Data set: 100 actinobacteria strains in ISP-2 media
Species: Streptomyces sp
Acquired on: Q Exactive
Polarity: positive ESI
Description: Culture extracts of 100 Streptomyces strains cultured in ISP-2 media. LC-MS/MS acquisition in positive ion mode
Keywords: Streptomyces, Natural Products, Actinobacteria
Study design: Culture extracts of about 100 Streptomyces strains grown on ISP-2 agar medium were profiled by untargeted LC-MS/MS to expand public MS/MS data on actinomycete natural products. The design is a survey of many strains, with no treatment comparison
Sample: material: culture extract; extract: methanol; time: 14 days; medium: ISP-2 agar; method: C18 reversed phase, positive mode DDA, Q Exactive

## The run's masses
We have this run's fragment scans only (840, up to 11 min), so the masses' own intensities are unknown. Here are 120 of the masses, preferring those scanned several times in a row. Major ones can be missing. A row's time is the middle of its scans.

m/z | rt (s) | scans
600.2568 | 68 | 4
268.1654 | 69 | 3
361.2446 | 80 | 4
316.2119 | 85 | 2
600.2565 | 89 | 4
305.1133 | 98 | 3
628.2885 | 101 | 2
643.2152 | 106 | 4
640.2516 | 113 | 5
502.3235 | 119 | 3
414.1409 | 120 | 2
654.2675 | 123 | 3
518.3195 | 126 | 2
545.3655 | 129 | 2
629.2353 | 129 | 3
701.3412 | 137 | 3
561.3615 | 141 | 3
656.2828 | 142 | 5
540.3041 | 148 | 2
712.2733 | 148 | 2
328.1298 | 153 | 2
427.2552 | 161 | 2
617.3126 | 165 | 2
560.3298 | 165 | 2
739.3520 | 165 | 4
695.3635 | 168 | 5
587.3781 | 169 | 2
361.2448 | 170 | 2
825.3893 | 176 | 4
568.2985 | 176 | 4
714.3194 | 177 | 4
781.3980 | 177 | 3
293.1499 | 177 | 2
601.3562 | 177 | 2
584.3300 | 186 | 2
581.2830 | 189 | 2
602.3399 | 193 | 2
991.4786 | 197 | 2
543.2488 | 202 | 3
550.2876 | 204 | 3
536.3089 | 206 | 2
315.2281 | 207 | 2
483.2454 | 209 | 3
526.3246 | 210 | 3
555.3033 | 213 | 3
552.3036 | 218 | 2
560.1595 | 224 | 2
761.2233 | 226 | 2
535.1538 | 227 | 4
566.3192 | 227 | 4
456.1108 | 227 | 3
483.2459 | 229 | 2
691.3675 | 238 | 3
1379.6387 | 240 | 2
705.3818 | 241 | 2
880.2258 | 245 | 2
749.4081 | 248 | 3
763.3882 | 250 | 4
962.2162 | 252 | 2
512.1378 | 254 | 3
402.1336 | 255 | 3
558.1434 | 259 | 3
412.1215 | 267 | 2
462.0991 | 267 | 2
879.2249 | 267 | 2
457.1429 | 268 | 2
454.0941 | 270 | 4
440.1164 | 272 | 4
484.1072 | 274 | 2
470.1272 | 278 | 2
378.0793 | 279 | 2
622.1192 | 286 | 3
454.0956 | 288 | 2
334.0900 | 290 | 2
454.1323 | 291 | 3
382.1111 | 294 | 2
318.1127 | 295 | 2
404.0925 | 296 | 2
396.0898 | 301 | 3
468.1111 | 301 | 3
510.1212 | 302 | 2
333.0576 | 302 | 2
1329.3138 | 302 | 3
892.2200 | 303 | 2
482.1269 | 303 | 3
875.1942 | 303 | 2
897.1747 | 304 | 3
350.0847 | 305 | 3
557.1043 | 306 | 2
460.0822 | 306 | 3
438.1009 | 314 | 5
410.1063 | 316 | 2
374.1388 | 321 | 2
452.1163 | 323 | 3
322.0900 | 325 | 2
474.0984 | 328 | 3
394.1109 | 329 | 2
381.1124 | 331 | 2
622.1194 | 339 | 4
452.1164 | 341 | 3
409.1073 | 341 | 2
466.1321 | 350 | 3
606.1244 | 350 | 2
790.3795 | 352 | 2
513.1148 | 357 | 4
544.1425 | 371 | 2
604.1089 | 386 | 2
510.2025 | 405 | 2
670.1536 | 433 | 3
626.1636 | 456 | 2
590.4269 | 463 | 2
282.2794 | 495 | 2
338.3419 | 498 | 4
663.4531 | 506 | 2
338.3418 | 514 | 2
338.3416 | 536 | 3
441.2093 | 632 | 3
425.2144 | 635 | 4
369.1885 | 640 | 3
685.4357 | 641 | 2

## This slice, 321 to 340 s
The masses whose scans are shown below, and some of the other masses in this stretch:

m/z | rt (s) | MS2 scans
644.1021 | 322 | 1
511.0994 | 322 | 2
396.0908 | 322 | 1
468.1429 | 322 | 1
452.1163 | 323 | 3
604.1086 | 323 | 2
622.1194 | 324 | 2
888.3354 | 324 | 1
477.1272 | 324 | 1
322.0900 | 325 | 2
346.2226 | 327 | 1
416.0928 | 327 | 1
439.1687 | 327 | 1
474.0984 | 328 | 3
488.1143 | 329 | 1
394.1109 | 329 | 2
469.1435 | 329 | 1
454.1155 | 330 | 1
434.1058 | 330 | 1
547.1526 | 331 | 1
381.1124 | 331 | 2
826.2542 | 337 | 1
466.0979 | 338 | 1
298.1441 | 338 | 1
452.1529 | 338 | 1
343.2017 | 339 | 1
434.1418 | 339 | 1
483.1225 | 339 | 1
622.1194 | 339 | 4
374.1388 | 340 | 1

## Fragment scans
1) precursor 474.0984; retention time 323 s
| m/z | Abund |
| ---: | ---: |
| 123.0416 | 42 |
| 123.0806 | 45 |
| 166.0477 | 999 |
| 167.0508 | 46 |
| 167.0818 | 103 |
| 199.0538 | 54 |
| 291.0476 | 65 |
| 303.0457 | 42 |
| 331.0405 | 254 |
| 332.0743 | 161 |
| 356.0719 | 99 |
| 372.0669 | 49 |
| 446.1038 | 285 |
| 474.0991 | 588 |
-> Likely formula C24H21NO6S ([M+Na]+, ion C24H21NNaO6S+). Another ion of the same compound would help confirm this.
Peaks:
123.0416 = C5H8NaO2+
123.0806 = C8H11O+
166.0477 = C6H9NNaO3+
291.0476 = C18H11O2S+ (loss of C6H10NNaO4)
303.0457 = C17H12NaO2S+ (loss of C7H9NO4)
331.0405 = C18H12NaO3S+ (loss of C6H9NO3)
332.0743 = C20H14NO2S+ (loss of C4H7NaO4)
356.0719 = C20H15NNaO2S+ (loss of C4H6O4)
372.0669 = C20H15NNaO3S+ (loss of C4H6O3)
446.1038 = C23H21NNaO5S+ (loss of CO)
474.0991 = precursor

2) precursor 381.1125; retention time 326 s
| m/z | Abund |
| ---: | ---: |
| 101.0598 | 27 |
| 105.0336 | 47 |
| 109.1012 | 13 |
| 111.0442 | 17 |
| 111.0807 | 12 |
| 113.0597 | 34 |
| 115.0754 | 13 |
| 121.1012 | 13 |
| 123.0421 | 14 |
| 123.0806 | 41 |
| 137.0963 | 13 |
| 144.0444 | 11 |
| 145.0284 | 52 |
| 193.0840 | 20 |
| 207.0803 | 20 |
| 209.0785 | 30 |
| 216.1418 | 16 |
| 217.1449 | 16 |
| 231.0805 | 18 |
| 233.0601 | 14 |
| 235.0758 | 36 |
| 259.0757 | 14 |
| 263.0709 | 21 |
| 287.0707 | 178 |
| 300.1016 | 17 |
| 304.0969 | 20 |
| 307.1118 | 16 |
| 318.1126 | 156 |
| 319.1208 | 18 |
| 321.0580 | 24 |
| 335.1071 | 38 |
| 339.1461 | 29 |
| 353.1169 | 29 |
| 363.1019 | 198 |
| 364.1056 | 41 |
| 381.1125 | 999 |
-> Likely formula C25H16O4 ([M+H]+, ion C25H17O4+).
Peaks:
105.0336 = C7H5O+
111.0442 = C6H7O2+
145.0284 = C9H5O2+
207.0803 = C15H11O+ (loss of C10H6O3)
231.0805 = C17H11O+ (loss of C8H6O3)
233.0601 = C16H9O2+ (loss of C9H8O2)
235.0758 = C16H11O2+ (loss of C9H6O2)
259.0757 = C18H11O2+ (loss of C7H6O2)
263.0709 = C17H11O3+ (loss of C8H6O)
287.0707 = C19H11O3+ (loss of C6H6O)
307.1118 = C23H15O+ (loss of C2H2O3)
335.1071 = C24H15O2+ (loss of CH2O2)
353.1169 = C24H17O3+ (loss of CO)
363.1019 = C25H15O3+ (loss of H2O)
381.1125 = precursor

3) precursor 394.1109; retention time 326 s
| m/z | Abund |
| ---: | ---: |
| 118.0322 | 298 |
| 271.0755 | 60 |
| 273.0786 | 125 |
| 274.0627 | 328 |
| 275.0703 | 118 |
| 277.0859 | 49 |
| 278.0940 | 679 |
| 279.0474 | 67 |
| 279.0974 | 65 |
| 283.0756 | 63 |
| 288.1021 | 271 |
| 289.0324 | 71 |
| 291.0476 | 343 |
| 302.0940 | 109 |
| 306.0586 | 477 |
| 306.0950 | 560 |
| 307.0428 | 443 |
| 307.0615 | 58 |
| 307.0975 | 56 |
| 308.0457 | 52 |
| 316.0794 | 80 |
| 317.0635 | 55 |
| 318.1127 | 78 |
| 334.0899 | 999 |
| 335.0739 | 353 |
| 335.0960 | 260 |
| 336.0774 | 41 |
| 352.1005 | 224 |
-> Tentative composition C22H20NO4S+.
Peaks:
118.0322 = C4H8NOS+
271.0755 = C19H11O2+ (loss of C3H9NO2S)
273.0786 = C18H11NO2+•
274.0627 = C18H10O3+•
275.0703 = C18H11O3+ (loss of C4H9NOS)
277.0859 = C18H13O3+ (loss of C4H7NOS)
278.0940 = C18H14O3+•
279.0474 = C17H11O2S+ (loss of C5H9NO2)
283.0756 = C20H11O2+
288.1021 = C19H14NO2+ (loss of C3H6O2S)
291.0476 = C18H11O2S+ (loss of C4H9NO2)
302.0940 = C20H14O3+•
306.0586 = C18H12NO2S+ (loss of C4H8O2)
306.0950 = C19H16NOS+ (loss of C3H4O3)
307.0428 = C18H11O3S+ (loss of C4H9NO)
316.0794 = C20H14NOS+ (loss of C2H6O3)
317.0635 = C20H13O2S+ (loss of C2H7NO2)
318.1127 = C20H16NO3+ (loss of C2H4OS)
334.0899 = C20H16NO2S+ (loss of C2H4O2)
335.0739 = C20H15O3S+ (loss of C2H5NO)
352.1005 = C20H18NO3S+ (loss of C2H2O)

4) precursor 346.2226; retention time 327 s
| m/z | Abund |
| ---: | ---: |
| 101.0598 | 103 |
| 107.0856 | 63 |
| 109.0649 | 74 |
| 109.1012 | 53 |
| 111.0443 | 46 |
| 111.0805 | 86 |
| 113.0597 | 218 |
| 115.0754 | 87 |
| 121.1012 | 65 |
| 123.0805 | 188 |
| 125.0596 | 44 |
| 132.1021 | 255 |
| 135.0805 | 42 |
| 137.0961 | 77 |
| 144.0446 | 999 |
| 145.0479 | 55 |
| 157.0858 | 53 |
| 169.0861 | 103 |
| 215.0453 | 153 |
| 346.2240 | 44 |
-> Tentative composition C17H32NO6+. The call may need more than this one scan.
Peaks:
101.0598 = C5H9O2+
107.0856 = C8H11+
109.0649 = C7H9O+
109.1012 = C8H13+
111.0443 = C6H7O2+
111.0805 = C7H11O+
113.0597 = C6H9O2+
115.0754 = C6H11O2+
121.1012 = C9H13+
123.0805 = C8H11O+
125.0596 = C7H9O2+
135.0805 = C9H11O+
137.0961 = C9H13O+
157.0858 = C8H13O3+ (loss of C9H19NO3)
169.0861 = C9H13O3+ (loss of C8H19NO3)
346.2240 = precursor

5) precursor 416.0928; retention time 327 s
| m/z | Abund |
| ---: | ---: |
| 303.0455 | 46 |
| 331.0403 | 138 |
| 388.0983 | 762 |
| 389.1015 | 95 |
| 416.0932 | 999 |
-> Tentative composition C22H19NNaO4S+. Another ion of the same compound would help confirm this.
Peaks:
303.0455 = C17H12NaO2S+ (loss of C5H7NO2)
331.0403 = C18H12NaO3S+ (loss of C4H7NO)
388.0983 = C21H19NNaO3S+ (loss of CO)
416.0932 = precursor

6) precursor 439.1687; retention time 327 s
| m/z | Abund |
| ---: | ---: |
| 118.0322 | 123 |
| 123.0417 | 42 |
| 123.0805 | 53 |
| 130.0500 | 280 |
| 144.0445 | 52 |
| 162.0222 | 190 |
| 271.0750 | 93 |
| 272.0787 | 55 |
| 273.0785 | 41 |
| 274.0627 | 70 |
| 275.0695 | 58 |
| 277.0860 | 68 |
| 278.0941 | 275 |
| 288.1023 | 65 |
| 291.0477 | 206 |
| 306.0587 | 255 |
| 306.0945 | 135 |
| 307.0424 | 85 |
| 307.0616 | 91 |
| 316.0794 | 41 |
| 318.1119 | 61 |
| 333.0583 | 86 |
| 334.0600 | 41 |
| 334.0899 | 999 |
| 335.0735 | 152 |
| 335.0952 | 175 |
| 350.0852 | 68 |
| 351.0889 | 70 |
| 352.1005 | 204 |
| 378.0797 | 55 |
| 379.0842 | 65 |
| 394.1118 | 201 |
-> Mass differences fit C2H7N to 394.1118. Ranked ion formulas (unconfirmed): C24H27N2O4S+ 0.68. Top candidate: [M+H]+ of C24H26N2O4S. If C24H27N2O4S+: assigned ions: 394.1118 C22H20NO4S+, 352.1005 C20H18NO3S+, 350.0852 C20H16NO3S+, 335.0735 C20H15O3S+, 334.0899 C20H16NO2S+, 318.1119 C20H16NO3+, 307.0424 C18H11O3S+, 306.0945 C19H16NOS+, 306.0587 C18H12NO2S+, 291.0477 C18H11O2S+, 288.1023 C19H14NO2+, 277.0860 C18H13O3+, 162.0222 C5H8NO3S+, 144.0445 C9H6NO+, 130.0500 C5H8NO3+, 123.0805 C8H11O+, 118.0322 C4H8NOS+. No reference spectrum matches.

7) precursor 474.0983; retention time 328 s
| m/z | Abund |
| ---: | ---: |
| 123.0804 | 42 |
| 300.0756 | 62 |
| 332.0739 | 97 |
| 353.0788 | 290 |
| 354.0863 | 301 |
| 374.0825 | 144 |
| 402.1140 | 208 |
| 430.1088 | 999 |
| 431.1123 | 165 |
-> Mass differences fit CO2 to 430.1088. Ranked ion formulas (unconfirmed): C24H21NNaO6S+ 0.23; C21H25KNO7S+ 0.09. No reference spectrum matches.

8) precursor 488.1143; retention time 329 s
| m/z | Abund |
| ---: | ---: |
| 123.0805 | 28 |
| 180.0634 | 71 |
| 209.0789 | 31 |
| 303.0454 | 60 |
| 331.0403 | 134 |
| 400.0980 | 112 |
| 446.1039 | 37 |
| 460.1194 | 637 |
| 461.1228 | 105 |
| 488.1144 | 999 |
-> Mass differences fit CO to 460.1194. Ranked ion formulas (unconfirmed): C25H23NNaO6S+ 0.24. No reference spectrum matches.

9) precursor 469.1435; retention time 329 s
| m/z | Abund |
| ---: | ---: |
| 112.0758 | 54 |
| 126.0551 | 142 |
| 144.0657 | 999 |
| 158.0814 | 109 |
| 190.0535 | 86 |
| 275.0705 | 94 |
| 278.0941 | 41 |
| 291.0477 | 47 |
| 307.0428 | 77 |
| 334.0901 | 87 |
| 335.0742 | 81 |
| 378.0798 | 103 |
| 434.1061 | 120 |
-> Comes out with scan 1, and the two masses fit one molecule, C24H21NO6S, as [M+Na]+ there and [M+NH4]+ here. From this scan alone: Mass differences fit H2O + NH3 to 434.1061, C3H9NO2 to 378.0798. Low-mass fragments fit 158.0814 C7H12NO3+, 144.0657 C6H10NO3+, 126.0551 C6H8NO2+, 112.0758 C6H10NO+. Ranked ion formulas (unconfirmed): C24H25N2O6S+ 0.45. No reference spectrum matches.

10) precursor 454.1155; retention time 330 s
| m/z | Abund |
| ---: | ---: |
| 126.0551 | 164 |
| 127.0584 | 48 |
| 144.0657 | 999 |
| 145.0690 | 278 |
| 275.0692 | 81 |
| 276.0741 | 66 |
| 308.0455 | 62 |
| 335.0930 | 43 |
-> Low-mass fragments fit 144.0657 C6H10NO3+, 126.0551 C6H8NO2+. Formula: undetermined. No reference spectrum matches.

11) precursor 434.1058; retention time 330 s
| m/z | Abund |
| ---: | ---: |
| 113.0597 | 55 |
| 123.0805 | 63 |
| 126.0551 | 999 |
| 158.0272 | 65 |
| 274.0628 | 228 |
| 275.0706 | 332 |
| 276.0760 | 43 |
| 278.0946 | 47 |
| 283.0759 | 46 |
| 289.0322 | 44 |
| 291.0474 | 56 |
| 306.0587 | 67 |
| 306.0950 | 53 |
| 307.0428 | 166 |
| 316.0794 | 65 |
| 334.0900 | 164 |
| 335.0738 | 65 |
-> Tentative composition C24H20NO5S+. Another ion of the same compound would help confirm this.
Peaks:
113.0597 = C6H9O2+
123.0805 = C8H11O+
126.0551 = C6H8NO2+
158.0272 = C6H8NO2S+
274.0628 = C18H10O3+•
275.0706 = C18H11O3+ (loss of C6H9NO2S)
283.0759 = C20H11O2+ (loss of C4H9NO3S)
291.0474 = C18H11O2S+ (loss of C6H9NO3)
306.0587 = C18H12NO2S+ (loss of C6H8O3)
306.0950 = C19H16NOS+ (loss of C5H4O4)
307.0428 = C18H11O3S+ (loss of C6H9NO2)
316.0794 = C20H14NOS+ (loss of C4H6O4)
334.0900 = C20H16NO2S+ (loss of C4H4O3)
335.0738 = C20H15O3S+ (loss of C4H5NO2)

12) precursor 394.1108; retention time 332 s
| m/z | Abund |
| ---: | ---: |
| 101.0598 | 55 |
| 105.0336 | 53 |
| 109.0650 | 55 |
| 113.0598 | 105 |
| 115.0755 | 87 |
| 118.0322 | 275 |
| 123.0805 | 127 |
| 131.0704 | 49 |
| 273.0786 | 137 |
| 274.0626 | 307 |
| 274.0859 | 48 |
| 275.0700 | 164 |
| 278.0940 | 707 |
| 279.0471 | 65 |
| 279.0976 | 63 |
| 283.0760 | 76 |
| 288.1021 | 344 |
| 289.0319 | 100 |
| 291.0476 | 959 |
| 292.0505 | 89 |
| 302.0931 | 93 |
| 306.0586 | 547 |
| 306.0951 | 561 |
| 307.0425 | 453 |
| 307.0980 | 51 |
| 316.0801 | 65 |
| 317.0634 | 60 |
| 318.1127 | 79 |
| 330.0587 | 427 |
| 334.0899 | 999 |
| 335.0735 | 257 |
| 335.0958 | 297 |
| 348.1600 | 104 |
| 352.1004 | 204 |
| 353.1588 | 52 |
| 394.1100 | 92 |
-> Tentative composition C22H20NO4S+.
Peaks:
101.0598 = C5H9O2+
105.0336 = C7H5O+
109.0650 = C7H9O+
113.0598 = C6H9O2+
115.0755 = C6H11O2+
118.0322 = C4H8NOS+
123.0805 = C8H11O+
131.0704 = C6H11O3+
273.0786 = C18H11NO2+•
274.0626 = C18H10O3+•
274.0859 = C18H12NO2+ (loss of C4H8O2S)
275.0700 = C18H11O3+ (loss of C4H9NOS)
278.0940 = C18H14O3+•
279.0471 = C17H11O2S+ (loss of C5H9NO2)
283.0760 = C20H11O2+
288.1021 = C19H14NO2+ (loss of C3H6O2S)
291.0476 = C18H11O2S+ (loss of C4H9NO2)
306.0586 = C18H12NO2S+ (loss of C4H8O2)
306.0951 = C19H16NOS+ (loss of C3H4O3)
307.0425 = C18H11O3S+ (loss of C4H9NO)
316.0801 = C20H14NOS+ (loss of C2H6O3)
317.0634 = C20H13O2S+ (loss of C2H7NO2)
318.1127 = C20H16NO3+ (loss of C2H4OS)
330.0587 = C20H12NO2S+
334.0899 = C20H16NO2S+ (loss of C2H4O2)
335.0735 = C20H15O3S+ (loss of C2H5NO)
352.1004 = C20H18NO3S+ (loss of C2H2O)
394.1100 = precursor

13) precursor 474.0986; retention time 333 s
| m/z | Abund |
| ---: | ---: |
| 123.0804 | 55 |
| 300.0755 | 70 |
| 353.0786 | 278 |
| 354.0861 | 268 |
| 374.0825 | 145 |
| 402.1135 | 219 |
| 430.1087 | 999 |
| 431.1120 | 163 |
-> Mass differences fit CO2 to 430.1087. Low-mass fragments fit 123.0804 C8H11O+. Ranked ion formulas (unconfirmed): C24H21NNaO6S+ 0.20. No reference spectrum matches.

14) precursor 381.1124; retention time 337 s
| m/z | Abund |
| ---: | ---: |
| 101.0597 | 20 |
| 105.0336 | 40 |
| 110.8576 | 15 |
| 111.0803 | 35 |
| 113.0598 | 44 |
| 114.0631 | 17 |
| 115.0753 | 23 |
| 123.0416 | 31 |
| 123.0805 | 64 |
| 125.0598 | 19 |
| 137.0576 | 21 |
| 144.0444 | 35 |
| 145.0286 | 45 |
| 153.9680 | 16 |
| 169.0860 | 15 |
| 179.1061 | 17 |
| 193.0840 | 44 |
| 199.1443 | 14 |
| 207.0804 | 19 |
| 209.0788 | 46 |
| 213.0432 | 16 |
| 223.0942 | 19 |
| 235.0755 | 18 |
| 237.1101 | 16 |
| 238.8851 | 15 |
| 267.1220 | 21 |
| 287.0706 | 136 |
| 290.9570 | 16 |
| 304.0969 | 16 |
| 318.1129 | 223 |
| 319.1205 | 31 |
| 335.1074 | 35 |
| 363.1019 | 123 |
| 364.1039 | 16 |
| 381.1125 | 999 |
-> Likely formula C25H16O4 ([M+H]+, ion C25H17O4+).

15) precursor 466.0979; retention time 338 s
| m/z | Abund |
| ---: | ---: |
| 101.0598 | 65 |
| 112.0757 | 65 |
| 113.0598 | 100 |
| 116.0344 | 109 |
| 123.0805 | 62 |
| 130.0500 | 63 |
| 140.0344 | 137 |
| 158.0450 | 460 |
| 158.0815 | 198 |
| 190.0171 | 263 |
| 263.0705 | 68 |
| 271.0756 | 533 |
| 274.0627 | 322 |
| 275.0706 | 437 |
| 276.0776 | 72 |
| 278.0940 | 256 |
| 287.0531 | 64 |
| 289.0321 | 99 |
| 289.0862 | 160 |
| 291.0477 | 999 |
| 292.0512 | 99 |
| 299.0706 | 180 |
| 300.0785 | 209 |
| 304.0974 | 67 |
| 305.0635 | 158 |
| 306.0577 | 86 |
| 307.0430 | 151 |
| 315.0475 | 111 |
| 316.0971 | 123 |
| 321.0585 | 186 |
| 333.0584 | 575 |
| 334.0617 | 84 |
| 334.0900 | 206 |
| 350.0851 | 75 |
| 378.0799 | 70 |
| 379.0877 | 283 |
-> Low-mass fragments fit 158.0815 C7H12NO3+, 158.0450 C6H8NO4+, 140.0344 C6H6NO3+, 130.0500 C5H8NO3+, 123.0805 C8H11O+, 116.0344 C4H6NO3+, 113.0598 C6H9O2+, 112.0757 C6H10NO+, 101.0598 C5H9O2+. Ranked ion formulas (unconfirmed): C21H24NO7S2+ 0.18. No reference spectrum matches.

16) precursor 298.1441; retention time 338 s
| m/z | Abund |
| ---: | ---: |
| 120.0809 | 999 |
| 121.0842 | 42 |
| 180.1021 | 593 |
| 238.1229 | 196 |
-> Ion formula C18H20NO3+; adduct and structure open. Class: Carboxylic acids and derivatives.
Peaks:
120.0809 = C8H10N+ (loss of C10H10O3)
180.1021 = C10H14NO2+ (loss of C8H6O)
238.1229 = C16H16NO+ (loss of C2H4O2)

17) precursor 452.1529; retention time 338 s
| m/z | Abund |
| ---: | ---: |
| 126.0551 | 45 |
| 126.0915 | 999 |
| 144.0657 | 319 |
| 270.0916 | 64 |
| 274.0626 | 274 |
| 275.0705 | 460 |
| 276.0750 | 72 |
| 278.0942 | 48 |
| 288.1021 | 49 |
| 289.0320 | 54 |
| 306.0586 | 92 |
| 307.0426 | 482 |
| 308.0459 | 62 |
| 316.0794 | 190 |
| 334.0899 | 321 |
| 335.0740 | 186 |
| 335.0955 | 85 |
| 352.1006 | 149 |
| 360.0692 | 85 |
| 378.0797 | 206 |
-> C25H26NO5S+ fits the precursor's mass; [M+H]+ of C25H25NO5S. Structure not assigned.
Peaks:
126.0551 = C6H8NO2+
126.0915 = C7H12NO+
144.0657 = C6H10NO3+
270.0916 = C19H12NO+ (loss of C6H14O4S)
274.0626 = C18H10O3+•
275.0705 = C18H11O3+ (loss of C7H15NO2S)
288.1021 = C19H14NO2+ (loss of C6H12O3S)
306.0586 = C18H12NO2S+ (loss of C7H14O3)
307.0426 = C18H11O3S+ (loss of C7H15NO2)
316.0794 = C20H14NOS+ (loss of C5H12O4)
334.0899 = C20H16NO2S+ (loss of C5H10O3)
335.0740 = C20H15O3S+ (loss of C5H11NO2)
352.1006 = C20H18NO3S+ (loss of C5H8O2)
378.0797 = C21H16NO4S+ (loss of C4H10O)

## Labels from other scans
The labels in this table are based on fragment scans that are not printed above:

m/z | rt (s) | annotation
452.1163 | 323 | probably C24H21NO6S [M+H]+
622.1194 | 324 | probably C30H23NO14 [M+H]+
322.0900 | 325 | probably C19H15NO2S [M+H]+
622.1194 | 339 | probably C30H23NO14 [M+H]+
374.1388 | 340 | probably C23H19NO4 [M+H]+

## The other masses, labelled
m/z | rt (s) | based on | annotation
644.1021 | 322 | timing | probably [M+Na]+ of the molecule that gives 622.1194 (C30H23NO14)
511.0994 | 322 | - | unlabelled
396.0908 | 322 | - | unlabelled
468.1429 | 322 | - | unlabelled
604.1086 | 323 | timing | probably [M+H-H2O]+ of the molecule that gives 622.1194 (C30H23NO14)
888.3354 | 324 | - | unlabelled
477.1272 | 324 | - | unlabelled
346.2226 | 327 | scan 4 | tentatively C17H32NO6+
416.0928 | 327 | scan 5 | tentatively C22H19NNaO4S+
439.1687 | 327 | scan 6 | unlabelled
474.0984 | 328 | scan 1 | probably C24H21NO6S [M+Na]+
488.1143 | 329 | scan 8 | unlabelled
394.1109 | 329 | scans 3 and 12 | tentatively C22H20NO4S+
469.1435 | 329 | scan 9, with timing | probably [M+NH4]+ of the molecule that gives 474.0984 (C24H21NO6S)
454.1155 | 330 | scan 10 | unlabelled
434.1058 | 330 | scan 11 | tentatively C24H20NO5S+
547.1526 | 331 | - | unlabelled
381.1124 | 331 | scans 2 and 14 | probably C25H16O4 [M+H]+
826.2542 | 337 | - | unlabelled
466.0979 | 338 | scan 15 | unlabelled
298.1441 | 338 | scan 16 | C18H20NO3+
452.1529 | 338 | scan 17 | probably C25H25NO5S [M+H]+
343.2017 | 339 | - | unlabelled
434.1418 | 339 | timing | probably [M+H-H2O]+ of the molecule that gives 452.1529 (C25H25NO5S)
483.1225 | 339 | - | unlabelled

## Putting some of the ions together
- At 324 s, 3 masses probably come from one molecule, C30H23NO14: 622.1194 [M+H]+, 644.1021 [M+Na]+ and 604.1086 [M+H-H2O]+.
- At 328 s, 2 masses probably come from one molecule, C24H21NO6S: 474.0984 [M+Na]+ and 469.1435 [M+NH4]+.
- At 338 s, 2 masses probably come from one molecule, C25H25NO5S: 452.1529 [M+H]+ and 434.1418 [M+H-H2O]+.